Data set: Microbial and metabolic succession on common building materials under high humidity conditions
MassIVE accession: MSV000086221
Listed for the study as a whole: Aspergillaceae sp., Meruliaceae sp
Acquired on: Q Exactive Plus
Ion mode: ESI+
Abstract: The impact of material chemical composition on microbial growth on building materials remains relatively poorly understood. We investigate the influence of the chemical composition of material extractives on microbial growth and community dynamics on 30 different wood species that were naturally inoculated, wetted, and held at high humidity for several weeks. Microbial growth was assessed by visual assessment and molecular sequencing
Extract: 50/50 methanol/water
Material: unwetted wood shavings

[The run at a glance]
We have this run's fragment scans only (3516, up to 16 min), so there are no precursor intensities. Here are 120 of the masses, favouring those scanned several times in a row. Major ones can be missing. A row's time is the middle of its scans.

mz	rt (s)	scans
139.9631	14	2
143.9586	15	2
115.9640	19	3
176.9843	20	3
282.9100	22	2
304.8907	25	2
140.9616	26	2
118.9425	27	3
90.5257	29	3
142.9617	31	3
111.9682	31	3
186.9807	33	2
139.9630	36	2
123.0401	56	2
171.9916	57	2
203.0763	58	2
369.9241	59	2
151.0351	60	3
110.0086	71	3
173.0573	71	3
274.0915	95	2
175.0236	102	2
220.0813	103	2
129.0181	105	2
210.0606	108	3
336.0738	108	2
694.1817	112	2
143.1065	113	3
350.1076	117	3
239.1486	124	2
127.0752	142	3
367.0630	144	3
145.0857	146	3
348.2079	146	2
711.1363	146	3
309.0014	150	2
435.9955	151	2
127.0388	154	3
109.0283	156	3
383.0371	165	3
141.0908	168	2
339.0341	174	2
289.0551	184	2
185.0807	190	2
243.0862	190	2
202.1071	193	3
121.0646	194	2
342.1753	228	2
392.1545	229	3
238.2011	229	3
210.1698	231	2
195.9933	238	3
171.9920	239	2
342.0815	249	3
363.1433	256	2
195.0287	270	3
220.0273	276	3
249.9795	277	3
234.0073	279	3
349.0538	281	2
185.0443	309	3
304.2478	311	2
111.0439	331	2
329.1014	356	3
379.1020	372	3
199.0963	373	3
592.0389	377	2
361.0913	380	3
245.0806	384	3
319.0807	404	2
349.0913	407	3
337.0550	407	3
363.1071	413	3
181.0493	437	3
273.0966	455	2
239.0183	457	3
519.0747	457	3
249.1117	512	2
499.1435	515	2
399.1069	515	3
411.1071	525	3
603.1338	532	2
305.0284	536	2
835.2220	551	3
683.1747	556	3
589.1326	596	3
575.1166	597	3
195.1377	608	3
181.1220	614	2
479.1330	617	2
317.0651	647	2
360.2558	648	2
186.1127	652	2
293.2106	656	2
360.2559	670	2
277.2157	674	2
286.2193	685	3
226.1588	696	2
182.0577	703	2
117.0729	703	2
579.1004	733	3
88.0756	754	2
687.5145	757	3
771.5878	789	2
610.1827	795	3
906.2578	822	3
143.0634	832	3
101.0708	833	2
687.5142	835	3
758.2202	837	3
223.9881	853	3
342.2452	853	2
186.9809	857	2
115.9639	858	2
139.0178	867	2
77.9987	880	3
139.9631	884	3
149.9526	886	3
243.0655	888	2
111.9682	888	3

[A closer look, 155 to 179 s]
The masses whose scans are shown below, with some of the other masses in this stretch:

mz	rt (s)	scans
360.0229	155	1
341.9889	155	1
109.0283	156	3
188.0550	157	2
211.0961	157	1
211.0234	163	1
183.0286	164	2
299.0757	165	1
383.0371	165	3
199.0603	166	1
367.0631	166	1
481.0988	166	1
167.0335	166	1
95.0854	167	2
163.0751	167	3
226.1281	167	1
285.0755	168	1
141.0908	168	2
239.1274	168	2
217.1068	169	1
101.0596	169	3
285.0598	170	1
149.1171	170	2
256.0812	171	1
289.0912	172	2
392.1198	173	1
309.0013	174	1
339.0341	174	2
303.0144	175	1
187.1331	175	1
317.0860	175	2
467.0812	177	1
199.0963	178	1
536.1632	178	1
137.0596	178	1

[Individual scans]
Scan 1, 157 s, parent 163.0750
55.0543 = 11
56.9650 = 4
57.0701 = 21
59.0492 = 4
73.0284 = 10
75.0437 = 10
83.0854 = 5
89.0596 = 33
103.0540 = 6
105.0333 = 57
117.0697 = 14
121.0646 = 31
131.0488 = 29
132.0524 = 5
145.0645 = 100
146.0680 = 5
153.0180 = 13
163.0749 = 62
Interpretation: Ion formula C10H11O2+; adduct and structure open.
Annotated peaks:
163.0749 = precursor
145.0645 = C10H9O+
131.0488 = C9H7O+
121.0646 = C8H9O+
117.0697 = C9H9+
105.0333 = C7H5O+
103.0540 = C8H7+
75.0437 = C3H7O2+
73.0284 = C3H5O2+
55.0543 = C4H7+

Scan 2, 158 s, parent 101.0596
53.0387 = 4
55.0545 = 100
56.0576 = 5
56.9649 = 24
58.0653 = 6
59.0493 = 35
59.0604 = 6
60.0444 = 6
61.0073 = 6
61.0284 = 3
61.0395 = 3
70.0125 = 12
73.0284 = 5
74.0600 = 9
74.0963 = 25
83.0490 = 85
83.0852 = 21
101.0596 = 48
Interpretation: Ion formula C5H9O2+; adduct and structure open. May be an in-source fragment.
Annotated peaks:
101.0596 = precursor
83.0490 = C5H7O+
73.0284 = C3H5O2+
59.0493 = C3H7O+
55.0545 = C4H7+

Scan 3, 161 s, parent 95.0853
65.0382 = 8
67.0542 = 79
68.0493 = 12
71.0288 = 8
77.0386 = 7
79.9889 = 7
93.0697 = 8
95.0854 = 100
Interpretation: Ion formula C7H11+; adduct and structure open. May be an in-source fragment.
Annotated peaks:
95.0854 = precursor
67.0542 = C5H7+
65.0382 = C5H5+

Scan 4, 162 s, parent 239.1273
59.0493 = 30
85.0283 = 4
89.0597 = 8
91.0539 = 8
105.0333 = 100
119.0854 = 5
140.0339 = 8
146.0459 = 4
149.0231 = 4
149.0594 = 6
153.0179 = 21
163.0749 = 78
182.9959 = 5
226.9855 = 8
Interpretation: Likely formula C13H18O4 ([M+H]+, ion C13H19O4+).
Ranked candidates for C13H18O4 [M+H]+:
2-[2-(2-methoxyethoxy)ethoxy]-1-phenylethanone, COCCOCCOCC(=O)c1ccccc1, p=0.14
1-(2-hydroxypropoxy)propan-2-yl benzoate, CC(O)COCC(C)OC(=O)c1ccccc1, p=0.09
not listed, p=0.77
Annotated peaks:
163.0749 = C10H11O2+
153.0179 = C7H5O4+
149.0594 = C9H9O2+
119.0854 = C9H11+
105.0333 = C7H5O+
91.0539 = C7H7+
89.0597 = C4H9O2+
85.0283 = C4H5O2+
59.0493 = C3H7O+

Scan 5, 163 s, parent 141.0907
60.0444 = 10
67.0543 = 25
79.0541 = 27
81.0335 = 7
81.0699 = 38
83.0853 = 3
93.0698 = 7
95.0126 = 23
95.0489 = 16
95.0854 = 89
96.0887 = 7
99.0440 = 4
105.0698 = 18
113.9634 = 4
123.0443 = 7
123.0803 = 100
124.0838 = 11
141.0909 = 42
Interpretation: C8H13O2+ fits the precursor's mass; [M+H]+ of C8H12O2. Structure not assigned.
Annotated peaks:
141.0909 = precursor
123.0803 = C8H11O+
105.0698 = C8H9+
95.0854 = C7H11+
95.0489 = C6H7O+
93.0698 = C7H9+
81.0699 = C6H9+
81.0335 = C5H5O+
79.0541 = C6H7+
67.0543 = C5H7+

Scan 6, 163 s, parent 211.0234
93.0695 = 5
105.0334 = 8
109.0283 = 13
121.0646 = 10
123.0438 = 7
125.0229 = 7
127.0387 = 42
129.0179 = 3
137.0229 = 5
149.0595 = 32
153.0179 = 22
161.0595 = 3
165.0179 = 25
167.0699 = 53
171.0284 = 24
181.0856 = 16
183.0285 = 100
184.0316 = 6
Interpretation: Likely formula C9H6O6 ([M+H]+, ion C9H7O6+).
Annotated peaks:
183.0285 = C8H7O5+
165.0179 = C8H5O4+
153.0179 = C7H5O4+
137.0229 = C7H5O3+
127.0387 = C6H7O3+
125.0229 = C6H5O3+
123.0438 = C7H7O2+
109.0283 = C6H5O2+
105.0334 = C7H5O+

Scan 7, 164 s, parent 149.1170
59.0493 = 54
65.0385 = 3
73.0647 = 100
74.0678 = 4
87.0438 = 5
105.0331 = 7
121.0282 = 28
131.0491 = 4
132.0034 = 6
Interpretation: Likely formula C7H16O3 ([M+H]+, ion C7H17O3+). Likely class: Organooxygen compounds.
Annotated peaks:
87.0438 = C4H7O2+
73.0647 = C4H9O+
59.0493 = C3H7O+

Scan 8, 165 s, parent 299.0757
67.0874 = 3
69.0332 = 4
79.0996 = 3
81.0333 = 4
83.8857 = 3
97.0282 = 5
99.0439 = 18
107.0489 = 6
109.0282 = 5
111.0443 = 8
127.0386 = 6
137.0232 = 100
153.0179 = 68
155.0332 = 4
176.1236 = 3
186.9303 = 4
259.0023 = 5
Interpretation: Ion formula probably C13H15O8+.
Annotated peaks:
155.0332 = C7H7O4+
153.0179 = C7H5O4+
137.0232 = C7H5O3+
127.0386 = C6H7O3+
111.0443 = C6H7O2+
109.0282 = C6H5O2+
107.0489 = C7H7O+
99.0439 = C5H7O2+
97.0282 = C5H5O2+

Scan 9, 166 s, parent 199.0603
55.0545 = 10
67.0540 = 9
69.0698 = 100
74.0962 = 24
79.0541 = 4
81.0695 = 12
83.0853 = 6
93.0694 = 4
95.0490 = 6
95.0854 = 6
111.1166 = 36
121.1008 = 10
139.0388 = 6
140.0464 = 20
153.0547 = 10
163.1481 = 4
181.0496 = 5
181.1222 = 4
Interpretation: Likely formula C9H10O5 ([M+H]+, ion C9H11O5+).
Ranked candidates for C9H10O5 [M+H]+:
Syringic acid, COc1cc(C(=O)O)cc(OC)c1O, p=0.06
3-Hydroxy-4,5-dimethoxybenzoic acid, COc1cc(C(=O)O)cc(O)c1OC, p=0.06
not listed, p=0.88
Annotated peaks:
181.0496 = C9H9O4+
153.0547 = C8H9O3+
140.0464 = C7H8O3+•
139.0388 = C7H7O3+
95.0490 = C6H7O+
83.0853 = C6H11+
81.0695 = C6H9+
79.0541 = C6H7+
69.0698 = C5H9+
67.0540 = C5H7+
55.0545 = C4H7+

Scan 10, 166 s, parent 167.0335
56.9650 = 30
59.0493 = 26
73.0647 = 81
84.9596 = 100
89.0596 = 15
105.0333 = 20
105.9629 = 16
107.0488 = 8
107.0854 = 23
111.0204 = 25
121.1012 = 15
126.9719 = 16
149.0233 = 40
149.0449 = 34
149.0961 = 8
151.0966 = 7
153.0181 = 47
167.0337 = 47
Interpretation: Likely formula C8H6O4 ([M+H]+, ion C8H7O4+). Some main peaks are unassigned, so the spectrum may be mixed.

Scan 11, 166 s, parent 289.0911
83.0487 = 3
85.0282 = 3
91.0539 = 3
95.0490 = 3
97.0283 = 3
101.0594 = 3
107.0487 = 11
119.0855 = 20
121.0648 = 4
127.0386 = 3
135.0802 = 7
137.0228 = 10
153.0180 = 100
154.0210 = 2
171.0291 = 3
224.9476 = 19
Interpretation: Likely formula C12H16O8 ([M+H]+, ion C12H17O8+). Likely class: Benzene and substituted derivatives.
Annotated peaks:
153.0180 = C7H5O4+
137.0228 = C7H5O3+
135.0802 = C9H11O+
119.0855 = C9H11+
107.0487 = C7H7O+

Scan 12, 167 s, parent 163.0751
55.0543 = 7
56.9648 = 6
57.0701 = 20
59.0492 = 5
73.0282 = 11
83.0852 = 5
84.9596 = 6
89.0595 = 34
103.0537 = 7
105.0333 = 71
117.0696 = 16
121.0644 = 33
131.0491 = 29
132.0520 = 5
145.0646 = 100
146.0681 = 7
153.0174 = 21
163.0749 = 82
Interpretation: Ion formula C10H11O2+; adduct and structure open.
Annotated peaks:
163.0749 = precursor
145.0646 = C10H9O+
131.0491 = C9H7O+
121.0644 = C8H9O+
117.0696 = C9H9+
105.0333 = C7H5O+
103.0537 = C8H7+
73.0282 = C3H5O2+
59.0492 = C3H7O+
55.0543 = C4H7+

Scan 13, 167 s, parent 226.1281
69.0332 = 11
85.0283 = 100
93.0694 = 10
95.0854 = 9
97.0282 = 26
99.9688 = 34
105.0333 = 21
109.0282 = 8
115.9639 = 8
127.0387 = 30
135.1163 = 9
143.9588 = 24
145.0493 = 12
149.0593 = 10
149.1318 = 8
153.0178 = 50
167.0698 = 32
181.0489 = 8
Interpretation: Ion formula probably C8H20NO6+.
Ranked candidates for C8H16O6 [M+NH4]+:
Eleutheroside C, CCOC1OC(CO)C(O)C(O)C1O, p=0.45
not listed, p=0.55
Annotated peaks:
145.0493 = C6H9O4+
127.0387 = C6H7O3+
109.0282 = C6H5O2+
105.0333 = C7H5O+
97.0282 = C5H5O2+
95.0854 = C7H11+
93.0694 = C7H9+
85.0283 = C4H5O2+
69.0332 = C4H5O+

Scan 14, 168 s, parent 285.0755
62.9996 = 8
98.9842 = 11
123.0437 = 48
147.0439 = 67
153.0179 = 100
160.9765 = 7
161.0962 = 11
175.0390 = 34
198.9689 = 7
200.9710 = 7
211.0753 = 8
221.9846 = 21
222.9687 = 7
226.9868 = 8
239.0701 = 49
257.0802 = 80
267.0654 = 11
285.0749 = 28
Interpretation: Likely formula C16H12O5 ([M+H]+, ion C16H13O5+).
Ranked candidates for C16H12O5 [M+H]+:
Brazilein, O=C1C=CC2=C3c4cc(O)c(O)cc4CC3(O)COC2=C1, p=0.38
inermin, Oc1ccc2c(c1)OCC1c3cc4c(cc3OC21)OCO4, p=0.04
O=C1C=C2CC3(O)COc4cc(O)ccc4C3=C2CC1=O, p=0.04
not listed, p=0.54
Annotated peaks:
285.0749 = precursor
267.0654 = C16H11O4+
257.0802 = C15H13O4+
239.0701 = C15H11O3+
211.0753 = C14H11O2+
175.0390 = C10H7O3+
153.0179 = C7H5O4+
147.0439 = C9H7O2+
123.0437 = C7H7O2+

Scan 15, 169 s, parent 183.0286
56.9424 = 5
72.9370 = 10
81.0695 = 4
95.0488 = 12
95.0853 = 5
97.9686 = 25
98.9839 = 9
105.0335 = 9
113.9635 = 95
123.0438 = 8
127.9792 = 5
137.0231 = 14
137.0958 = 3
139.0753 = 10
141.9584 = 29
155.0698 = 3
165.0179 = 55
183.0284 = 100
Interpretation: Ion formula probably C8H7O5+.

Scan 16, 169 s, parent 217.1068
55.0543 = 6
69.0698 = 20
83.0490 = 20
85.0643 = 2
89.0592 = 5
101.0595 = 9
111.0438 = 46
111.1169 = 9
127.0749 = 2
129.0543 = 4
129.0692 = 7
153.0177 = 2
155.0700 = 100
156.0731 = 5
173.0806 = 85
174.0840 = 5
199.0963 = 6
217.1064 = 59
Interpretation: Ion formula C10H17O5+; adduct and structure open.
Annotated peaks:
217.1064 = precursor
199.0963 = C10H15O4+
173.0806 = C8H13O4+
155.0700 = C8H11O3+
129.0543 = C6H9O3+
111.1169 = C8H15+
111.0438 = C6H7O2+
101.0595 = C5H9O2+
89.0592 = C4H9O2+
83.0490 = C5H7O+
69.0698 = C5H9+
55.0543 = C4H7+

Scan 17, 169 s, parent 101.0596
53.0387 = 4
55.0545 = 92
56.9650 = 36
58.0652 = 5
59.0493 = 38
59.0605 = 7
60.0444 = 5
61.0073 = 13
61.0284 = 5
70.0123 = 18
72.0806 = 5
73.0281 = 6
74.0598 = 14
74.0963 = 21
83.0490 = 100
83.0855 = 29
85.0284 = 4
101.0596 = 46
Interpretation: Ion formula C5H9O2+; adduct and structure open. May be an in-source fragment.
Annotated peaks:
101.0596 = precursor
85.0284 = C4H5O2+
83.0490 = C5H7O+
73.0281 = C3H5O2+
61.0284 = C2H5O2+
59.0493 = C3H7O+
55.0545 = C4H7+

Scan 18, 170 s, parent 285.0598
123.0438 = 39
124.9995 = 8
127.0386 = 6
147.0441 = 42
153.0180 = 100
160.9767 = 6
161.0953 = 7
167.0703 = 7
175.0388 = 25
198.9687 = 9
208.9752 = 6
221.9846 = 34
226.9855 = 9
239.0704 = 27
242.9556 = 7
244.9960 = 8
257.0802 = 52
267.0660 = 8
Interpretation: Ion formula probably C12H13O8+.
Annotated peaks:
175.0388 = C10H7O3+
167.0703 = C9H11O3+
153.0180 = C7H5O4+
147.0441 = C9H7O2+
127.0386 = C6H7O3+
123.0438 = C7H7O2+

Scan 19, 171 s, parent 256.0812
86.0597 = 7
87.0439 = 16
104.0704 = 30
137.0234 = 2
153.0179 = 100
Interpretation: Likely formula C11H13NO6 ([M+H]+, ion C11H14NO6+). Likely class: Carboxylic acids and derivatives.
Ranked candidates for C11H13NO6 [M+H]+:
O=C(O)CCCNC(=O)c1c(O)cc(O)cc1O (in silico), p=0.08
O=C(O)CCCNC(=O)c1cc(O)c(O)cc1O (in silico), p=0.04
4-[(3,4,5-trihydroxybenzoyl)amino]butanoic acid, O=C(O)CCCNC(=O)c1cc(O)c(O)c(O)c1 (in silico), p=0.03
O=C(O)CCCNC(=O)c1ccc(O)c(O)c1O (in silico), p=0.03
not listed, p=0.82
Annotated peaks:
153.0179 = C7H5O4+
104.0704 = C4H10NO2+
87.0439 = C4H7O2+
86.0597 = C4H8NO+

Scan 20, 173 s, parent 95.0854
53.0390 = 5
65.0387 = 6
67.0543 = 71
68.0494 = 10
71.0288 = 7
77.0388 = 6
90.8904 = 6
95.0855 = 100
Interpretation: Ion formula C7H11+; adduct and structure open.
Annotated peaks:
95.0855 = precursor
67.0543 = C5H7+
65.0387 = C5H5+
53.0390 = C4H5+

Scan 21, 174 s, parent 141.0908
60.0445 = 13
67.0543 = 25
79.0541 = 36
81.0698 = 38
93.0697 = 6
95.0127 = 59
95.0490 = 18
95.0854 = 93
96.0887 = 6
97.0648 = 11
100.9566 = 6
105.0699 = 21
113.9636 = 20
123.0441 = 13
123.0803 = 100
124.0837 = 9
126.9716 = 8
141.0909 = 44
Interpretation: Ion formula C8H13O2+; adduct and structure open.
Annotated peaks:
141.0909 = precursor
123.0803 = C8H11O+
105.0699 = C8H9+
97.0648 = C6H9O+
95.0854 = C7H11+
95.0490 = C6H7O+
93.0697 = C7H9+
81.0698 = C6H9+
79.0541 = C6H7+
67.0543 = C5H7+

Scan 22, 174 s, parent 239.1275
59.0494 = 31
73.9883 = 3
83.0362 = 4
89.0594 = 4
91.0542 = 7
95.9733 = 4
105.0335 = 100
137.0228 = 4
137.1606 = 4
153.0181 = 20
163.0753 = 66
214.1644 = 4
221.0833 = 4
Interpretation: Likely formula C13H18O4 ([M+H]+, ion C13H19O4+).
Ranked candidates for C13H18O4 [M+H]+:
2-[2-(2-methoxyethoxy)ethoxy]-1-phenylethanone, COCCOCCOCC(=O)c1ccccc1, p=0.14
1-(2-hydroxypropoxy)propan-2-yl benzoate, CC(O)COCC(C)OC(=O)c1ccccc1, p=0.09
not listed, p=0.77
Annotated peaks:
163.0753 = C10H11O2+
153.0181 = C7H5O4+
137.0228 = C7H5O3+
105.0335 = C7H5O+
91.0542 = C7H7+
89.0594 = C4H9O2+
59.0494 = C3H7O+

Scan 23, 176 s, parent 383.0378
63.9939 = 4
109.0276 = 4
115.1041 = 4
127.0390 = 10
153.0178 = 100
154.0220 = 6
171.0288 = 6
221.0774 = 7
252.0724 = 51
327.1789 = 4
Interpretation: Small ions: 171.0288 C7H7O5+, 127.0390 C6H7O3+.

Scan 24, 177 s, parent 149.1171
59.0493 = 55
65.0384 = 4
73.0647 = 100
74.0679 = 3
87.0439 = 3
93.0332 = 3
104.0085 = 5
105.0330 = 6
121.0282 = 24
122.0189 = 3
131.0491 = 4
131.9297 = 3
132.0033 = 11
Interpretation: Likely formula C7H16O3 ([M+H]+, ion C7H17O3+). Likely class: Organooxygen compounds.
Annotated peaks:
73.0647 = C4H9O+
59.0493 = C3H7O+

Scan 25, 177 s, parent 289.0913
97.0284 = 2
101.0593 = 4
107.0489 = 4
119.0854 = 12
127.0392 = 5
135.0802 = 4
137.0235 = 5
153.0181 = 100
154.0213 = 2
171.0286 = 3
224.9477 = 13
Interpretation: Likely formula C12H16O8 ([M+H]+, ion C12H17O8+). Likely class: Benzene and substituted derivatives.
Annotated peaks:
153.0181 = C7H5O4+
137.0235 = C7H5O3+
127.0392 = C6H7O3+
119.0854 = C9H11+

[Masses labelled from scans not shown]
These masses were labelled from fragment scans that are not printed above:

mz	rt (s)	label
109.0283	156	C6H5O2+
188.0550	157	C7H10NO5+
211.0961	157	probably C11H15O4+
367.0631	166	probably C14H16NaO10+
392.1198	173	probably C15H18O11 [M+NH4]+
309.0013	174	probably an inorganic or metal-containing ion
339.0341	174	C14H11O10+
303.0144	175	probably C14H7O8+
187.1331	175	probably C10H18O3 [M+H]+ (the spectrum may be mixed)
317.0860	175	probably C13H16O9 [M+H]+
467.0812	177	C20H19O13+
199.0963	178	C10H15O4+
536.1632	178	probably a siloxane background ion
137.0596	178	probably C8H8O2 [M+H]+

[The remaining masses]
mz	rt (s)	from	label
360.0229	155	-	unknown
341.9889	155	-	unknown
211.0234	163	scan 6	probably C9H6O6 [M+H]+
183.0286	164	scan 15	tentatively C8H7O5+
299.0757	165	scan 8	tentatively C13H15O8+
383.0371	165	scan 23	unknown
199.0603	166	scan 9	probably C9H10O5 [M+H]+
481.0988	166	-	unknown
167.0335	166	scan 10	probably C8H6O4 [M+H]+ (the spectrum may be mixed)
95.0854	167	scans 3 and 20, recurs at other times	C7H11+ (perhaps background, or a peak's tail)
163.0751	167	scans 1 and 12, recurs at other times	C10H11O2+ (perhaps background, or a peak's tail)
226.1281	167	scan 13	tentatively C8H20NO6+
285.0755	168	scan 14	probably C16H12O5 [M+H]+
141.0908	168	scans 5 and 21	probably C8H12O2 [M+H]+
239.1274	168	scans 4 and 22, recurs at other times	probably C13H18O4 [M+H]+ (perhaps background, or a peak's tail)
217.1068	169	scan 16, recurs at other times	C10H17O5+ (perhaps background, or a peak's tail)
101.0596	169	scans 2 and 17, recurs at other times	C5H9O2+ (perhaps background, or a peak's tail)
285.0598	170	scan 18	tentatively C12H13O8+
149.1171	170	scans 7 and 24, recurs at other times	probably C7H16O3 [M+H]+ (perhaps background, or a peak's tail)
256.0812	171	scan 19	probably C11H13NO6 [M+H]+
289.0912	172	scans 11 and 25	probably C12H16O8 [M+H]+